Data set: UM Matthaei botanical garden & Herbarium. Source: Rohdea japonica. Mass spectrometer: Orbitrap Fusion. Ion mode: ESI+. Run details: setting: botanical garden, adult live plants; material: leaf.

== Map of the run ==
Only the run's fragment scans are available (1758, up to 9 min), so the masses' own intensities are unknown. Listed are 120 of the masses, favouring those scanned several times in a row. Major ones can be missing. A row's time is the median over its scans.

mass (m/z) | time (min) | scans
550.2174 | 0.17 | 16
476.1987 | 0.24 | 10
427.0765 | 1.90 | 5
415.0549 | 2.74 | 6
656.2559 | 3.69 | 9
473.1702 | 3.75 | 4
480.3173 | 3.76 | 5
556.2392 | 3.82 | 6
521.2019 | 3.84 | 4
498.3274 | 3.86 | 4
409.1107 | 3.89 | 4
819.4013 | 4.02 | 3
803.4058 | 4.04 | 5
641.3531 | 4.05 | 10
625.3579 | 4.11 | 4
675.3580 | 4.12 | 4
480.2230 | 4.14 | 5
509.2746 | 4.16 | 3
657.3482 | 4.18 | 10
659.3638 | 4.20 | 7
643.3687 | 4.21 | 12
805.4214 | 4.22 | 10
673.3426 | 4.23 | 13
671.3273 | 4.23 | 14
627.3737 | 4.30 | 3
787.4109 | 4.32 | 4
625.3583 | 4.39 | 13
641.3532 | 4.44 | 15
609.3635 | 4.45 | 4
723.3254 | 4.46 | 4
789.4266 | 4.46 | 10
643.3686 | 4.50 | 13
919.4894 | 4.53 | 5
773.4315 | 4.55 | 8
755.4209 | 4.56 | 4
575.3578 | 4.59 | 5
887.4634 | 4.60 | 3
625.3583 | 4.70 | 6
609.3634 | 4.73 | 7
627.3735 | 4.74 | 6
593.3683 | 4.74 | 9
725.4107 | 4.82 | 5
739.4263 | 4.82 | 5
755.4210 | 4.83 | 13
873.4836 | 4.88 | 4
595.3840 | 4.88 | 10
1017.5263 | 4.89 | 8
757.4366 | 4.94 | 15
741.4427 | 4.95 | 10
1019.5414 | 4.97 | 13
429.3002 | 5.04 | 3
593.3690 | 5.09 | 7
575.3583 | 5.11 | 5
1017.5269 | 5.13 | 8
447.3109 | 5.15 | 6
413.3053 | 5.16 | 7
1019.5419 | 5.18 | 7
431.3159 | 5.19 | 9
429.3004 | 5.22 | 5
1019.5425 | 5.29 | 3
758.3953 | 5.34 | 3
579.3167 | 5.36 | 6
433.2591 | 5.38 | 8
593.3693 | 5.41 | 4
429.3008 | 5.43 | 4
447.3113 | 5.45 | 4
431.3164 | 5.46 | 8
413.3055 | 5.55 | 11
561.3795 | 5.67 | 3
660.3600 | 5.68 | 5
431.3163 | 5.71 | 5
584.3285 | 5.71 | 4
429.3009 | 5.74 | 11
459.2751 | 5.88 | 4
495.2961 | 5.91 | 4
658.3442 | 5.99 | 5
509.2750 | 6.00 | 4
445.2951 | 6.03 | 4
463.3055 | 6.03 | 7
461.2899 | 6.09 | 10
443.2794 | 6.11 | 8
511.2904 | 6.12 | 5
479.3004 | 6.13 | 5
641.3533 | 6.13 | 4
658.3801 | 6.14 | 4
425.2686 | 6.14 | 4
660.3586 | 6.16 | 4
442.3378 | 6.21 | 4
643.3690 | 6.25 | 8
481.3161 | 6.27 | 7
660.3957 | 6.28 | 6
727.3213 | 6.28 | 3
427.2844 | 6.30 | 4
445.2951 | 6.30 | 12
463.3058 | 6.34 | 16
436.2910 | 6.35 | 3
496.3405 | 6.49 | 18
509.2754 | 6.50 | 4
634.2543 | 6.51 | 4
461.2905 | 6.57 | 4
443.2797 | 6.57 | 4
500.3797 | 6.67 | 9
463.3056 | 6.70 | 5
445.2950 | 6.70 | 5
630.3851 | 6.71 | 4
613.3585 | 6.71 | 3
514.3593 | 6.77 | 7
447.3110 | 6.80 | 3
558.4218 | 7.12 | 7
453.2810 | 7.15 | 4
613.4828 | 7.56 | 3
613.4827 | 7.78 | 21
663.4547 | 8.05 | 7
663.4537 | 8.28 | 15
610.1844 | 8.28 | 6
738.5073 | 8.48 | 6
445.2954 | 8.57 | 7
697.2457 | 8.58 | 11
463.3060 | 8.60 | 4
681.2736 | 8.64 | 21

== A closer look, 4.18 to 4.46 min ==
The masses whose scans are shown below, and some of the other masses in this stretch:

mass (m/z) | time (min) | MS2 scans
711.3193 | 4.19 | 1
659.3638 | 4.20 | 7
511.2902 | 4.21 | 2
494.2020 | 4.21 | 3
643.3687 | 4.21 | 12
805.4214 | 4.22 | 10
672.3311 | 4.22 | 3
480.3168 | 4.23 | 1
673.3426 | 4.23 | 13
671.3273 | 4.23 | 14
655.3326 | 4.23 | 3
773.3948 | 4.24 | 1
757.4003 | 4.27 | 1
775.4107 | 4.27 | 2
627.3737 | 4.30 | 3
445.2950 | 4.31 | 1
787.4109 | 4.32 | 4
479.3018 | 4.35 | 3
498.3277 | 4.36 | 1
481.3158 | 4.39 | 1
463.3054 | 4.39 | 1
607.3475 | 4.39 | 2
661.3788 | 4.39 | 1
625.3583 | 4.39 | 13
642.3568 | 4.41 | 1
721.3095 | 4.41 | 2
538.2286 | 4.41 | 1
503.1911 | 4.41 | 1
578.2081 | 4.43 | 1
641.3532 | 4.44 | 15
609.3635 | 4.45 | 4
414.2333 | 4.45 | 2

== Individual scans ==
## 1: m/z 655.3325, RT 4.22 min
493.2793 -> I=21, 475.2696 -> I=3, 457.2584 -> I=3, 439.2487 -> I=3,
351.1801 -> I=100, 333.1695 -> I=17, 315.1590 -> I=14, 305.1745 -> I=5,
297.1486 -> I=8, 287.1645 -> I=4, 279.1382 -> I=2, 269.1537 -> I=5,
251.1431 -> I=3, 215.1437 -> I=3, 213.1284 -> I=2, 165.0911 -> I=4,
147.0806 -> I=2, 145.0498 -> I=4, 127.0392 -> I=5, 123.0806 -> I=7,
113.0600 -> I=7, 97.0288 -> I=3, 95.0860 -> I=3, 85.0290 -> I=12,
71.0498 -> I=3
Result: Likely formula C33H50O13 ([M+H]+, ion C33H51O13+). (p = 0.93).
Peak formulas, by exact mass:
- 85.0290: C4H5O2+
- 113.0600: C6H9O2+
- 123.0806: C8H11O+
- 127.0392: C6H7O3+
- 145.0498: C6H9O4+
- 269.1537: C18H21O2+
- 287.1645: C18H23O3+
- 297.1486: C19H21O3+
- 305.1745: C18H25O4+
- 315.1590: C19H23O4+
- 333.1695: C19H25O5+
- 351.1801: C19H27O6+
- 493.2793: C27H41O8+

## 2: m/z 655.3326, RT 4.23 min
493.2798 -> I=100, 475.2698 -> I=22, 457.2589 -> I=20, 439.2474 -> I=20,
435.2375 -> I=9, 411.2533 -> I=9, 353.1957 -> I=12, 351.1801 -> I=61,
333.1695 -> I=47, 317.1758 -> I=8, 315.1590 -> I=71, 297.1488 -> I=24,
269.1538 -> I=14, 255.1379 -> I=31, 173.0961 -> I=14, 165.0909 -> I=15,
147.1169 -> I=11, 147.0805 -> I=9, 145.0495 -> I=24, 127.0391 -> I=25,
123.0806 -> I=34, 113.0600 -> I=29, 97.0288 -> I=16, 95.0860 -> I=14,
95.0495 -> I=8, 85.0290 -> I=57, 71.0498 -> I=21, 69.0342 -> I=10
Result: Likely formula C33H50O13 ([M+H]+, ion C33H51O13+). (p = 0.95).
Peak formulas, by exact mass:
- 69.0342: C4H5O+
- 71.0498: C4H7O+
- 85.0290: C4H5O2+
- 95.0495: C6H7O+
- 95.0860: C7H11+
- 97.0288: C5H5O2+
- 113.0600: C6H9O2+
- 123.0806: C8H11O+
- 127.0391: C6H7O3+
- 145.0495: C6H9O4+
- 147.0805: C10H11O+
- 147.1169: C11H15+
- 165.0909: C10H13O2+
- 173.0961: C12H13O+
- 255.1379: C17H19O2+
- 269.1538: C18H21O2+
- 297.1488: C19H21O3+
- 315.1590: C19H23O4+
- 317.1758: C19H25O4+
- 333.1695: C19H25O5+
- 351.1801: C19H27O6+
- 353.1957: C19H29O6+
- 411.2533: C26H35O4+
- 435.2375: C24H35O7+
- 457.2589: C27H37O6+
- 475.2698: C27H39O7+
- 493.2798: C27H41O8+

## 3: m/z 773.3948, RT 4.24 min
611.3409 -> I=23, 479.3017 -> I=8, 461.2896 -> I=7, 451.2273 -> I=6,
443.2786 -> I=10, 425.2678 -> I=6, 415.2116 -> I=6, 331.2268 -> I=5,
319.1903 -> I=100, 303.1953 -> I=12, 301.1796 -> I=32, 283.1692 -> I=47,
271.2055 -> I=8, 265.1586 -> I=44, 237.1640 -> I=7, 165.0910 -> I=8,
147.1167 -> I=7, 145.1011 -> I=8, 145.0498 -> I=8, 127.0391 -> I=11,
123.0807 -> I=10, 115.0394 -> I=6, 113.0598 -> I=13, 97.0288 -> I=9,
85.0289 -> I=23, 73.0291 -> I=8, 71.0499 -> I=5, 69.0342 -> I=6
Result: Ion formula probably C38H61O16+. (p = 0.58).
Peak formulas, by exact mass:
- 69.0342: C4H5O+
- 71.0499: C4H7O+
- 73.0291: C3H5O2+
- 85.0289: C4H5O2+
- 97.0288: C5H5O2+
- 113.0598: C6H9O2+
- 115.0394: C5H7O3+
- 123.0807: C8H11O+
- 127.0391: C6H7O3+
- 145.0498: C6H9O4+
- 145.1011: C11H13+
- 147.1167: C11H15+
- 165.0910: C10H13O2+
- 237.1640: C18H21+
- 265.1586: C19H21O+
- 271.2055: C19H27O+
- 283.1692: C19H23O2+
- 301.1796: C19H25O3+
- 303.1953: C19H27O3+
- 319.1903: C19H27O4+
- 331.2268: C21H31O3+
- 415.2116: C24H31O6+
- 425.2678: C27H37O4+
- 443.2786: C27H39O5+
- 461.2896: C27H41O6+
- 479.3017: C27H43O7+

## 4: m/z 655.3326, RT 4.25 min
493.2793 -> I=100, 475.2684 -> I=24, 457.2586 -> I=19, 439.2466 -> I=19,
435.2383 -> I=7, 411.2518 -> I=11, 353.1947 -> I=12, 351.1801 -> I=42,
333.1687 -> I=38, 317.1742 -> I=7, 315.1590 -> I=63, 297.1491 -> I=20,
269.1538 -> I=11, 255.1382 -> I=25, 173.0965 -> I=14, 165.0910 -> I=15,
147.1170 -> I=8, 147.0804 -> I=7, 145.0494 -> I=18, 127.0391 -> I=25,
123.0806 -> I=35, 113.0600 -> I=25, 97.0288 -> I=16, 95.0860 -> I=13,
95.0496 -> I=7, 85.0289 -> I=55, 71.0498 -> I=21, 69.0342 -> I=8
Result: Likely formula C33H50O13 ([M+H]+, ion C33H51O13+). (p = 0.95).
Peak formulas, by exact mass:
- 69.0342: C4H5O+
- 71.0498: C4H7O+
- 85.0289: C4H5O2+
- 95.0496: C6H7O+
- 95.0860: C7H11+
- 97.0288: C5H5O2+
- 113.0600: C6H9O2+
- 123.0806: C8H11O+
- 127.0391: C6H7O3+
- 145.0494: C6H9O4+
- 147.0804: C10H11O+
- 147.1170: C11H15+
- 165.0910: C10H13O2+
- 173.0965: C12H13O+
- 255.1382: C17H19O2+
- 269.1538: C18H21O2+
- 297.1491: C19H21O3+
- 315.1590: C19H23O4+
- 317.1742: C19H25O4+
- 351.1801: C19H27O6+
- 435.2383: C24H35O7+
- 457.2586: C27H37O6+
- 475.2684: C27H39O7+
- 493.2793: C27H41O8+

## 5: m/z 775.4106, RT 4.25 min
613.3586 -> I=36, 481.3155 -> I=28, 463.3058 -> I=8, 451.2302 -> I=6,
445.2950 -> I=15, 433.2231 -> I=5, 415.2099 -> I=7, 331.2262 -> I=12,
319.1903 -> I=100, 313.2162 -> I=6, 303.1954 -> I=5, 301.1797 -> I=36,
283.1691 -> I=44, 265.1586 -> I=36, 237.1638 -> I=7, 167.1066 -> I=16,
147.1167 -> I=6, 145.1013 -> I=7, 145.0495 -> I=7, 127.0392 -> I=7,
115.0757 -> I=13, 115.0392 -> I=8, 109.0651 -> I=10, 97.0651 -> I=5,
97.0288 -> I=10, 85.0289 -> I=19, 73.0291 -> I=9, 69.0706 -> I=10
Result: Likely formula C38H62O16 ([M+H]+, ion C38H63O16+). (p = 0.94). Class: Steroids and steroid derivatives.
Peak formulas, by exact mass:
- 69.0706: C5H9+
- 73.0291: C3H5O2+
- 85.0289: C4H5O2+
- 97.0288: C5H5O2+
- 97.0651: C6H9O+
- 109.0651: C7H9O+
- 115.0392: C5H7O3+
- 115.0757: C6H11O2+
- 127.0392: C6H7O3+
- 145.0495: C6H9O4+
- 145.1013: C11H13+
- 147.1167: C11H15+
- 167.1066: C10H15O2+
- 237.1638: C18H21+
- 265.1586: C19H21O+
- 283.1691: C19H23O2+
- 301.1797: C19H25O3+
- 303.1954: C19H27O3+
- 313.2162: C21H29O2+
- 319.1903: C19H27O4+
- 331.2262: C21H31O3+
- 433.2231: C24H33O7+
- 445.2950: C27H41O5+
- 463.3058: C27H43O6+
- 481.3155: C27H45O7+
- 613.3586: C32H53O11+

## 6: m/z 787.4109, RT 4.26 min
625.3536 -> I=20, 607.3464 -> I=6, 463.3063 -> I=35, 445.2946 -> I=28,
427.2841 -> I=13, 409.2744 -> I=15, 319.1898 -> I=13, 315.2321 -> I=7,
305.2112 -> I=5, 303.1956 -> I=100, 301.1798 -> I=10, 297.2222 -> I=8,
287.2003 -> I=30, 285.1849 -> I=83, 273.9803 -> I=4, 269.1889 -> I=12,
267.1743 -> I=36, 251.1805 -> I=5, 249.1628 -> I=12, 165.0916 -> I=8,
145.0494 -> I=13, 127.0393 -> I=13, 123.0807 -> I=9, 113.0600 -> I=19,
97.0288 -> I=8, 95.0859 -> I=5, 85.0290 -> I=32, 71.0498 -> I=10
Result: Ion formula C39H63O16+; adduct and structure open. (p = 0.99). Class: Steroids and steroid derivatives.
Peak formulas, by exact mass:
- 71.0498: C4H7O+
- 85.0290: C4H5O2+
- 95.0859: C7H11+
- 97.0288: C5H5O2+
- 113.0600: C6H9O2+
- 123.0807: C8H11O+
- 127.0393: C6H7O3+
- 145.0494: C6H9O4+
- 165.0916: C10H13O2+
- 251.1805: C19H23+
- 267.1743: C19H23O+
- 285.1849: C19H25O2+
- 287.2003: C19H27O2+
- 297.2222: C21H29O+
- 301.1798: C19H25O3+
- 303.1956: C19H27O3+
- 305.2112: C19H29O3+
- 315.2321: C21H31O2+
- 319.1898: C19H27O4+
- 409.2744: C27H37O3+
- 427.2841: C27H39O4+
- 445.2946: C27H41O5+
- 463.3063: C27H43O6+
- 607.3464: C33H51O10+

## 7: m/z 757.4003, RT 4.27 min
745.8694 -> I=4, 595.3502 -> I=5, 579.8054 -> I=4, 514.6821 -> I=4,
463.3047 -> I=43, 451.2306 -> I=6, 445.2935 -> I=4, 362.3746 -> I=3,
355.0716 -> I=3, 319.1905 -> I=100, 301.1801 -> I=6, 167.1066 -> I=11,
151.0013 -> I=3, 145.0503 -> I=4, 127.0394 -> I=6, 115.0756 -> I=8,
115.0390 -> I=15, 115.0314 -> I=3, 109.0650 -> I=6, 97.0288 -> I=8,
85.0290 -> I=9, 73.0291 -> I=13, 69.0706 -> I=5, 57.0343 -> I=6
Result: Ion formula probably C38H61O15+. (p = 0.64).
Peak formulas, by exact mass:
- 57.0343: C3H5O+
- 69.0706: C5H9+
- 73.0291: C3H5O2+
- 85.0290: C4H5O2+
- 97.0288: C5H5O2+
- 109.0650: C7H9O+
- 115.0390: C5H7O3+
- 115.0756: C6H11O2+
- 127.0394: C6H7O3+
- 167.1066: C10H15O2+
- 301.1801: C19H25O3+
- 319.1905: C19H27O4+
- 463.3047: C27H43O6+

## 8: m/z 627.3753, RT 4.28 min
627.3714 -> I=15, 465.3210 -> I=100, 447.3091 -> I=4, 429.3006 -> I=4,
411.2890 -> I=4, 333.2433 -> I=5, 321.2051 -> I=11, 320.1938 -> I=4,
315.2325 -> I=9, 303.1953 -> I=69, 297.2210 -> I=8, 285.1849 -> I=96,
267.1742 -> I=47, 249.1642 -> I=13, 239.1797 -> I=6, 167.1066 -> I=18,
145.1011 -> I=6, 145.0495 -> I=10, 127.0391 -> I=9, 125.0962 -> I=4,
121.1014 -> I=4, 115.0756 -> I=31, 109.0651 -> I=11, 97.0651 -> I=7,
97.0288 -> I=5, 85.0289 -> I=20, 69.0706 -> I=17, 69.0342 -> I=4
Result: Likely formula C33H54O11 ([M+H]+, ion C33H55O11+). (p = 0.95). Class: Steroids and steroid derivatives.
Peak formulas, by exact mass:
- 69.0706: C5H9+
- 85.0289: C4H5O2+
- 97.0288: C5H5O2+
- 97.0651: C6H9O+
- 109.0651: C7H9O+
- 115.0756: C6H11O2+
- 121.1014: C9H13+
- 127.0391: C6H7O3+
- 145.0495: C6H9O4+
- 145.1011: C11H13+
- 167.1066: C10H15O2+
- 239.1797: C18H23+
- 249.1642: C19H21+
- 267.1742: C19H23O+
- 285.1849: C19H25O2+
- 297.2210: C21H29O+
- 303.1953: C19H27O3+
- 315.2325: C21H31O2+
- 333.2433: C21H33O3+
- 465.3210: C27H45O6+
- 627.3714: precursor

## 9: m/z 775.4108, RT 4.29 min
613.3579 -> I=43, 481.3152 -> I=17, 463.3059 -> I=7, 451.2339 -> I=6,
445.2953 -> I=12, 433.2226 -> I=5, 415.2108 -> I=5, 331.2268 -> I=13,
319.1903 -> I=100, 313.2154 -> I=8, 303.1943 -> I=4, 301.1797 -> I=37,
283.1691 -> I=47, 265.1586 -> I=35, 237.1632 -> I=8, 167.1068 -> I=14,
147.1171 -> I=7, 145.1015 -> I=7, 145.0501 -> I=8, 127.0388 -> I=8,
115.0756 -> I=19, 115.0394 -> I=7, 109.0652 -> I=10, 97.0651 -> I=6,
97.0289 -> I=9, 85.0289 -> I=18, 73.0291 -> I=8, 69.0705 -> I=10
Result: Likely formula C38H62O16 ([M+H]+, ion C38H63O16+). (p = 0.94). Class: Steroids and steroid derivatives.
Peak formulas, by exact mass:
- 69.0705: C5H9+
- 73.0291: C3H5O2+
- 85.0289: C4H5O2+
- 97.0289: C5H5O2+
- 97.0651: C6H9O+
- 109.0652: C7H9O+
- 115.0394: C5H7O3+
- 115.0756: C6H11O2+
- 127.0388: C6H7O3+
- 145.0501: C6H9O4+
- 145.1015: C11H13+
- 147.1171: C11H15+
- 167.1068: C10H15O2+
- 237.1632: C18H21+
- 265.1586: C19H21O+
- 283.1691: C19H23O2+
- 301.1797: C19H25O3+
- 313.2154: C21H29O2+
- 319.1903: C19H27O4+
- 331.2268: C21H31O3+
- 415.2108: C24H31O6+
- 433.2226: C24H33O7+
- 445.2953: C27H41O5+
- 451.2339: C24H35O8+
- 463.3059: C27H43O6+
- 481.3152: C27H45O7+
- 613.3579: C32H53O11+

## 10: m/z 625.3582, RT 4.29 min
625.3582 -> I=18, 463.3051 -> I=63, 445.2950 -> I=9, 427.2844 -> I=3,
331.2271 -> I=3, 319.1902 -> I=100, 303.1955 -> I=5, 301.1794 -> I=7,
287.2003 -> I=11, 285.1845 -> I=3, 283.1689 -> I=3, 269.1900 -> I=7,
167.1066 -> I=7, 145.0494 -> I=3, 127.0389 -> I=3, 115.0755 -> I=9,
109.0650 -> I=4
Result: Ion formula C33H53O11+; adduct and structure open. (p = 0.98). Class: Steroids and steroid derivatives.
Peak formulas, by exact mass:
- 115.0755: C6H11O2+
- 167.1066: C10H15O2+
- 269.1900: C19H25O+
- 287.2003: C19H27O2+
- 301.1794: C19H25O3+
- 303.1955: C19H27O3+
- 319.1902: C19H27O4+
- 445.2950: C27H41O5+
- 463.3051: C27H43O6+
- 625.3582: precursor

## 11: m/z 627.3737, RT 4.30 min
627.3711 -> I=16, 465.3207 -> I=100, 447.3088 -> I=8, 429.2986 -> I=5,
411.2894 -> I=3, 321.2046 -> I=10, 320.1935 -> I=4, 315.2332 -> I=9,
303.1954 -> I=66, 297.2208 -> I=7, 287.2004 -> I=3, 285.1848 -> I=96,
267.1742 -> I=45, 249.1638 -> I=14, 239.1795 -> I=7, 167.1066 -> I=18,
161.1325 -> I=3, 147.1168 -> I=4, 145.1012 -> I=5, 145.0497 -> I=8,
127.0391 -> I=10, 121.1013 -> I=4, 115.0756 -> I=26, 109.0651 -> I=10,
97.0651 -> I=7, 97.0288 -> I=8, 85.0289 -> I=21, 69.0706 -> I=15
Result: Likely formula C33H54O11 ([M+H]+, ion C33H55O11+). (p = 0.95). Class: Steroids and steroid derivatives.
Peak formulas, by exact mass:
- 69.0706: C5H9+
- 85.0289: C4H5O2+
- 97.0288: C5H5O2+
- 97.0651: C6H9O+
- 109.0651: C7H9O+
- 115.0756: C6H11O2+
- 127.0391: C6H7O3+
- 145.0497: C6H9O4+
- 145.1012: C11H13+
- 147.1168: C11H15+
- 167.1066: C10H15O2+
- 239.1795: C18H23+
- 249.1638: C19H21+
- 267.1742: C19H23O+
- 285.1848: C19H25O2+
- 297.2208: C21H29O+
- 303.1954: C19H27O3+
- 465.3207: C27H45O6+
- 627.3711: precursor

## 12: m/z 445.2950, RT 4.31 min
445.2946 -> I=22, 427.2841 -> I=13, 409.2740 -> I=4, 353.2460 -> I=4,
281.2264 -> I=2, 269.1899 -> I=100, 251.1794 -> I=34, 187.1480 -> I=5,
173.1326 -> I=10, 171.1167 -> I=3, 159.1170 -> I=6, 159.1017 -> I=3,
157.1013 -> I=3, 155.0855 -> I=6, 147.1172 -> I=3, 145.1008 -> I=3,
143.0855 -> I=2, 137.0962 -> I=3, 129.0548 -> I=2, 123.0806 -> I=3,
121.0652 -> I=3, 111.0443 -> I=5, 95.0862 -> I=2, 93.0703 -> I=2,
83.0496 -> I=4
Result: Ion formula C27H41O5+; adduct and structure open. (p = 0.99).
Peak formulas, by exact mass:
- 111.0443: C6H7O2+
- 155.0855: C12H11+
- 159.1170: C12H15+
- 173.1326: C13H17+
- 187.1480: C14H19+
- 251.1794: C19H23+
- 269.1899: C19H25O+
- 427.2841: C27H39O4+ (loss of H2O)
- 445.2946: precursor

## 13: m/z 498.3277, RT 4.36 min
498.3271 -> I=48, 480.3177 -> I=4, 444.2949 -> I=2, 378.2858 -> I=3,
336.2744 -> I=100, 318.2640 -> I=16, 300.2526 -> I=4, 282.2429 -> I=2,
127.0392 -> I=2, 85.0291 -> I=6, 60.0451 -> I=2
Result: Likely formula C23H47NO10 ([M+H]+, ion C23H48NO10+). (p = 0.96). Class: Fatty Acyls.
Peak formulas, by exact mass:
- 85.0291: C4H5O2+
- 300.2526: C17H34NO3+
- 318.2640: C17H36NO4+
- 336.2744: C17H38NO5+
- 498.3271: precursor

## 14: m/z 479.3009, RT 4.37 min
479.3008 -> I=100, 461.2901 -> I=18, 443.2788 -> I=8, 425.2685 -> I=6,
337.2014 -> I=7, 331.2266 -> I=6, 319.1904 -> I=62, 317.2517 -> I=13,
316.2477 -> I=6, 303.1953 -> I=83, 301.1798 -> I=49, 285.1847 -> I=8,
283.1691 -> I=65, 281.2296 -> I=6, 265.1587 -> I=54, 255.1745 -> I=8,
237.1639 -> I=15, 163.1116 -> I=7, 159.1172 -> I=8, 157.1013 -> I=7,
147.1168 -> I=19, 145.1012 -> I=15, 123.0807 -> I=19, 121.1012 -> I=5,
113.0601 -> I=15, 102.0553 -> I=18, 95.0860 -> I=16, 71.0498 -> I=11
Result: Ion formula C27H43O7+; adduct and structure open. Possibly formed in the source. (p = 0.99).
Peak formulas, by exact mass:
- 71.0498: C4H7O+
- 95.0860: C7H11+
- 113.0601: C6H9O2+
- 121.1012: C9H13+
- 123.0807: C8H11O+
- 145.1012: C11H13+
- 147.1168: C11H15+
- 157.1013: C12H13+
- 159.1172: C12H15+
- 163.1116: C11H15O+
- 237.1639: C18H21+
- 255.1745: C18H23O+
- 285.1847: C19H25O2+
- 301.1798: C19H25O3+
- 303.1953: C19H27O3+
- 319.1904: C19H27O4+
- 331.2266: C21H31O3+
- 337.2014: C19H29O5+
- 425.2685: C27H37O4+ (loss of 3 H2O)
- 443.2788: C27H39O5+ (loss of 2 H2O)
- 461.2901: C27H41O6+ (loss of H2O)
- 479.3008: precursor

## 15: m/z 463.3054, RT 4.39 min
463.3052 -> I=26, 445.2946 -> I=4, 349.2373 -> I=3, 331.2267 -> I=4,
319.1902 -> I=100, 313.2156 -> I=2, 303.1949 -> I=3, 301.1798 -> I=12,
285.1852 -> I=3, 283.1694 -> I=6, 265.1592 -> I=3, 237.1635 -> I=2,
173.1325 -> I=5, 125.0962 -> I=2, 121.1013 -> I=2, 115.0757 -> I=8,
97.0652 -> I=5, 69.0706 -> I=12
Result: Ion formula C27H43O6+; adduct and structure open. (p = 1.00).
Peak formulas, by exact mass:
- 69.0706: C5H9+
- 97.0652: C6H9O+
- 115.0757: C6H11O2+
- 173.1325: C13H17+
- 301.1798: C19H25O3+
- 319.1902: C19H27O4+
- 445.2946: C27H41O5+ (loss of H2O)
- 463.3052: precursor

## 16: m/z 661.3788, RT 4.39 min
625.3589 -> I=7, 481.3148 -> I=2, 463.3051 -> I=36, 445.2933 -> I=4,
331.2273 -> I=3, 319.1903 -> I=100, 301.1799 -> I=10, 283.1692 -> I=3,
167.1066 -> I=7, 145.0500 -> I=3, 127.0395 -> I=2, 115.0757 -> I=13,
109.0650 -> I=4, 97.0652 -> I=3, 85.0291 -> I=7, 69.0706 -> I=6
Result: Ion formula probably C33H57O13+. Another ion of the same compound would help confirm this. (p = 0.74).
Peak formulas, by exact mass:
- 69.0706: C5H9+
- 85.0291: C4H5O2+
- 115.0757: C6H11O2+
- 167.1066: C10H15O2+
- 301.1799: C19H25O3+
- 319.1903: C19H27O4+
- 463.3051: C27H43O6+
- 625.3589: C33H53O11+ (loss of 2 H2O)

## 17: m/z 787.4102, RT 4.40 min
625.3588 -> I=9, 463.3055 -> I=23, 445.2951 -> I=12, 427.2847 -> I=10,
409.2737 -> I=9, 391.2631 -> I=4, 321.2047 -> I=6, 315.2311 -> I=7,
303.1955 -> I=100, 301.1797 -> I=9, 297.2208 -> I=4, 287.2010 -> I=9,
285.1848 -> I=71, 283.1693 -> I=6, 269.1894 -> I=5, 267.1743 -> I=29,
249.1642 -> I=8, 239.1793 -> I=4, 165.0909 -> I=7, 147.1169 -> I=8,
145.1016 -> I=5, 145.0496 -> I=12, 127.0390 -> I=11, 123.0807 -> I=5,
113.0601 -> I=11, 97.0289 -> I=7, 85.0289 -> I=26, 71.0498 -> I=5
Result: Ion formula C39H63O16+; adduct and structure open. (p = 0.99). Class: Steroids and steroid derivatives.
Peak formulas, by exact mass:
- 71.0498: C4H7O+
- 85.0289: C4H5O2+
- 97.0289: C5H5O2+
- 113.0601: C6H9O2+
- 123.0807: C8H11O+
- 127.0390: C6H7O3+
- 145.0496: C6H9O4+
- 145.1016: C11H13+
- 147.1169: C11H15+
- 165.0909: C10H13O2+
- 239.1793: C18H23+
- 249.1642: C19H21+
- 267.1743: C19H23O+
- 269.1894: C19H25O+
- 283.1693: C19H23O2+
- 285.1848: C19H25O2+
- 287.2010: C19H27O2+
- 297.2208: C21H29O+
- 301.1797: C19H25O3+
- 303.1955: C19H27O3+
- 315.2311: C21H31O2+
- 391.2631: C27H35O2+
- 409.2737: C27H37O3+
- 427.2847: C27H39O4+
- 445.2951: C27H41O5+
- 463.3055: C27H43O6+
- 625.3588: C33H53O11+

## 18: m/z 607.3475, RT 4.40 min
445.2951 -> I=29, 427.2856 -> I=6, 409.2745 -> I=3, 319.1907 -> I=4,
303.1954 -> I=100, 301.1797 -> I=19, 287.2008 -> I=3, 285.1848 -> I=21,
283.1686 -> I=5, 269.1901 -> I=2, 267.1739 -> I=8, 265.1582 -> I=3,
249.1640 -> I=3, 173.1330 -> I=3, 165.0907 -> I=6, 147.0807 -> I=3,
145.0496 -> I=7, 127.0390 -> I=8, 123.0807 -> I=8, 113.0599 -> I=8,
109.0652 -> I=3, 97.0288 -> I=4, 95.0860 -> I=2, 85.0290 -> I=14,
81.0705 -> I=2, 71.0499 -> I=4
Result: Ion formula C33H51O10+; adduct and structure open. (p = 1.00). Class: Steroids and steroid derivatives.
Peak formulas, by exact mass:
- 85.0290: C4H5O2+
- 97.0288: C5H5O2+
- 113.0599: C6H9O2+
- 123.0807: C8H11O+
- 127.0390: C6H7O3+
- 145.0496: C6H9O4+
- 165.0907: C10H13O2+
- 267.1739: C19H23O+
- 283.1686: C19H23O2+
- 285.1848: C19H25O2+
- 301.1797: C19H25O3+
- 303.1954: C19H27O3+
- 427.2856: C27H39O4+
- 445.2951: C27H41O5+

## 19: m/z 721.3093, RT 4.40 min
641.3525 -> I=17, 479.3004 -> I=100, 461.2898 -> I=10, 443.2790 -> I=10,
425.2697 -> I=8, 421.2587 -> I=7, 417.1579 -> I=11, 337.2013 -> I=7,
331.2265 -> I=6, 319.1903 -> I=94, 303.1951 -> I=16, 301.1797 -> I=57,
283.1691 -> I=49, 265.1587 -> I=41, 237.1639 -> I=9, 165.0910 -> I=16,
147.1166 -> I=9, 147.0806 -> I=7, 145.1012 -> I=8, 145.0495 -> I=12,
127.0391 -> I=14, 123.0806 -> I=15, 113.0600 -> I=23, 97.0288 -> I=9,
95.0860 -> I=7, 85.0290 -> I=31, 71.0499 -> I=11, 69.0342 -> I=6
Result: Tentative formulas, best first: C38H49N4O6S2+, score 0.47. Neutral losses: SO3 to 641.3525. Fragments with one fitting formula: 165.0910 C10H13O2+, 147.1166 C11H15+, 145.1012 C11H13+, 145.0495 C6H9O4+, 127.0391 C6H7O3+, 123.0806 C8H11O+, 113.0600 C6H9O2+, 97.0288 C5H5O2+, 95.0860 C7H11+.

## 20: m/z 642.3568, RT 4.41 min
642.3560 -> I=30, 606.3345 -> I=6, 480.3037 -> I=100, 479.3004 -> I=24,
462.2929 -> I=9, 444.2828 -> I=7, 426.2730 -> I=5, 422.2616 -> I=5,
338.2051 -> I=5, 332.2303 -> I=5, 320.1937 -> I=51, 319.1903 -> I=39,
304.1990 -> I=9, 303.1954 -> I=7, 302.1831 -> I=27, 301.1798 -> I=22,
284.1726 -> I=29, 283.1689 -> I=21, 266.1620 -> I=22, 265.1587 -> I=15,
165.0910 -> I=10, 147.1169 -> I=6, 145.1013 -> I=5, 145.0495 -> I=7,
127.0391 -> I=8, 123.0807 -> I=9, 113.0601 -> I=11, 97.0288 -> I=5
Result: Ion formula C33H53O12+; adduct and structure open. The selected precursor is its M+1 isotope peak.

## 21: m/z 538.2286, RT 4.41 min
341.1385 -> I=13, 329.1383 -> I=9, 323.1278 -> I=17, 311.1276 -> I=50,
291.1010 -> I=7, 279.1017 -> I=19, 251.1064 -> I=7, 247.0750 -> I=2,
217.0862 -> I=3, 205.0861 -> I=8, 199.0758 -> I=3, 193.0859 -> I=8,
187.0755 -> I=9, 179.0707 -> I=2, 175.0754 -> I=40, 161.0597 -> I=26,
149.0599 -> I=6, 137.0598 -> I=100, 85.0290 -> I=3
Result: [M+NH4]+, C26H32O11, COc1cc(C2Oc3c(OC)cc(C=CCO)cc3C2CO)ccc1OC1OC(CO)C(O)C(O)C1O, Dehydrodiconiferyl alcohol 4-O-beta-D-glucopyranoside [level 2] A positional isomer or stereoisomer could give the same spectrum. Belongs to Phenylpropanoids and polyketides > 2-arylbenzofuran flavonoids.
Peak formulas, by exact mass:
- 85.0290: C4H5O2+
- 137.0598: C8H9O2+
- 149.0599: C9H9O2+
- 161.0597: C10H9O2+
- 175.0754: C11H11O2+
- 187.0755: C12H11O2+
- 193.0859: C11H13O3+
- 199.0758: C13H11O2+
- 205.0861: C12H13O3+
- 217.0862: C13H13O3+
- 247.0750: C17H11O2+
- 251.1064: C17H15O2+
- 279.1017: C18H15O3+
- 291.1010: C19H15O3+
- 311.1276: C19H19O4+
- 329.1383: C19H21O5+
- 341.1385: C20H21O5+

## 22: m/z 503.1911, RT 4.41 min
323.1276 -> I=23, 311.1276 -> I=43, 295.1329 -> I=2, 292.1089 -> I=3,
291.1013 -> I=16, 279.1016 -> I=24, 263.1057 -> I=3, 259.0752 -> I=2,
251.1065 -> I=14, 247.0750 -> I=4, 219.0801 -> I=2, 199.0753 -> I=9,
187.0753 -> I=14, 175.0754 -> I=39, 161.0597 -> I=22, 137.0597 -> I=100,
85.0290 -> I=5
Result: Comes out with scan 21, and the two masses fit one molecule, C26H32O11, as [M+NH4]+ there and [M+H-H2O]+ here. That would make the ion C26H31O10+.
Peak formulas, by exact mass:
- 85.0290: C4H5O2+
- 137.0597: C8H9O2+
- 161.0597: C10H9O2+
- 175.0754: C11H11O2+
- 187.0753: C12H11O2+
- 199.0753: C13H11O2+
- 247.0750: C17H11O2+
- 251.1065: C17H15O2+
- 279.1016: C18H15O3+
- 291.1013: C19H15O3+
- 311.1276: C19H19O4+
- 323.1276: C20H19O4+

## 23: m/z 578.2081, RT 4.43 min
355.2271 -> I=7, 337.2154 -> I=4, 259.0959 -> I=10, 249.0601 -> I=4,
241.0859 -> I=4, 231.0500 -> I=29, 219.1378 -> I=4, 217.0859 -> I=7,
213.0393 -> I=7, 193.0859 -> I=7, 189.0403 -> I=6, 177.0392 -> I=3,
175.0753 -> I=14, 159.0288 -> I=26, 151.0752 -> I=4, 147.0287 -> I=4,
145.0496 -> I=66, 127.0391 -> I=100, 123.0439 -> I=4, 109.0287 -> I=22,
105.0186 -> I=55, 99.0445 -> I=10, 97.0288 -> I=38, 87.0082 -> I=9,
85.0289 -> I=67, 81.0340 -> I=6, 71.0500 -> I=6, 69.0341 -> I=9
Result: Likely formula C24H32O15 ([M+NH4]+, ion C24H36NO15+). (p = 0.99).
Peak formulas, by exact mass:
- 69.0341: C4H5O+
- 71.0500: C4H7O+
- 81.0340: C5H5O+
- 85.0289: C4H5O2+
- 87.0082: C3H3O3+
- 97.0288: C5H5O2+
- 99.0445: C5H7O2+
- 105.0186: C3H5O4+
- 109.0287: C6H5O2+
- 127.0391: C6H7O3+
- 145.0496: C6H9O4+
- 147.0287: C5H7O5+
- 159.0288: C6H7O5+
- 175.0753: C11H11O2+
- 189.0403: C7H9O6+
- 193.0859: C11H13O3+
- 213.0393: C9H9O6+
- 217.0859: C13H13O3+
- 231.0500: C9H11O7+
- 241.0859: C15H13O3+
- 249.0601: C9H13O8+
- 259.0959: C15H15O4+

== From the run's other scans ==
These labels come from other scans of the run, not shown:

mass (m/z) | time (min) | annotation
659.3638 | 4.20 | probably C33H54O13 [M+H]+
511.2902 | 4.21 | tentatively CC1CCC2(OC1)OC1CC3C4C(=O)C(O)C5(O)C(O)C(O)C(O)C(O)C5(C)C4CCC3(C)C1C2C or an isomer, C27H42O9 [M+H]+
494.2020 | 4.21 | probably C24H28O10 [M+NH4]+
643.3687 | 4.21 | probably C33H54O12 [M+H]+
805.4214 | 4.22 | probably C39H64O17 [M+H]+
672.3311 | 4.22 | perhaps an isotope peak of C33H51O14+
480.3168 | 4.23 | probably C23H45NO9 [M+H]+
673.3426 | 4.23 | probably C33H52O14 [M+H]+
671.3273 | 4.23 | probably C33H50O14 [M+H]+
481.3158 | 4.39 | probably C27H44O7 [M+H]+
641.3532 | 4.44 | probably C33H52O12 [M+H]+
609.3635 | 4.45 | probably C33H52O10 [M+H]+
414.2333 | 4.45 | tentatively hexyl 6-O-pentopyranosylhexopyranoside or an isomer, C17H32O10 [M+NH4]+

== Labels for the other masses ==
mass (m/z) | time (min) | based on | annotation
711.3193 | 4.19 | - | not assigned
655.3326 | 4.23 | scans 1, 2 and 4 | probably C33H50O13 [M+H]+
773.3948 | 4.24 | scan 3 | tentatively C38H61O16+
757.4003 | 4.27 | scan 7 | tentatively C38H61O15+
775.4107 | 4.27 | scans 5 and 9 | probably C38H62O16 [M+H]+
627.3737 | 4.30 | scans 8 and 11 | probably C33H54O11 [M+H]+
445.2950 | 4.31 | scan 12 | C27H41O5+
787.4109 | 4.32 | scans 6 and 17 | C39H63O16+
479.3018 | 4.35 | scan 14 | C27H43O7+
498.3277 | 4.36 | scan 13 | probably C23H47NO10 [M+H]+
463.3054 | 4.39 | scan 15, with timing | probably [M+H-H2O]+ of the molecule that gives 481.3158 (C27H44O7)
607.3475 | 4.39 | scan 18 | C33H51O10+
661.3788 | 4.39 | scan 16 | tentatively C33H57O13+
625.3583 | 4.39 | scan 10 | C33H53O11+
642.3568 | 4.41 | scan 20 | perhaps an isotope peak of C33H53O12+
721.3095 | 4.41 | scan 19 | not assigned
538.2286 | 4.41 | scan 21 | putatively Dehydrodiconiferyl alcohol 4-O-beta-D-glucopyranoside or an isomer, C26H32O11 [M+NH4]+
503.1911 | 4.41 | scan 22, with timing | probably [M+H-H2O]+ of the molecule that gives 538.2286 (C26H32O11)
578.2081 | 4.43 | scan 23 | probably C24H32O15 [M+NH4]+

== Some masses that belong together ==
- At 4.39 min, 2 masses probably come from one molecule, C27H44O7: 481.3158 [M+H]+ and 463.3054 [M+H-H2O]+.
- At 4.41 min, 2 masses probably come from one molecule, putatively Dehydrodiconiferyl alcohol 4-O-beta-D-glucopyranoside or an isomer (C26H32O11): 538.2286 [M+NH4]+ and 503.1911 [M+H-H2O]+.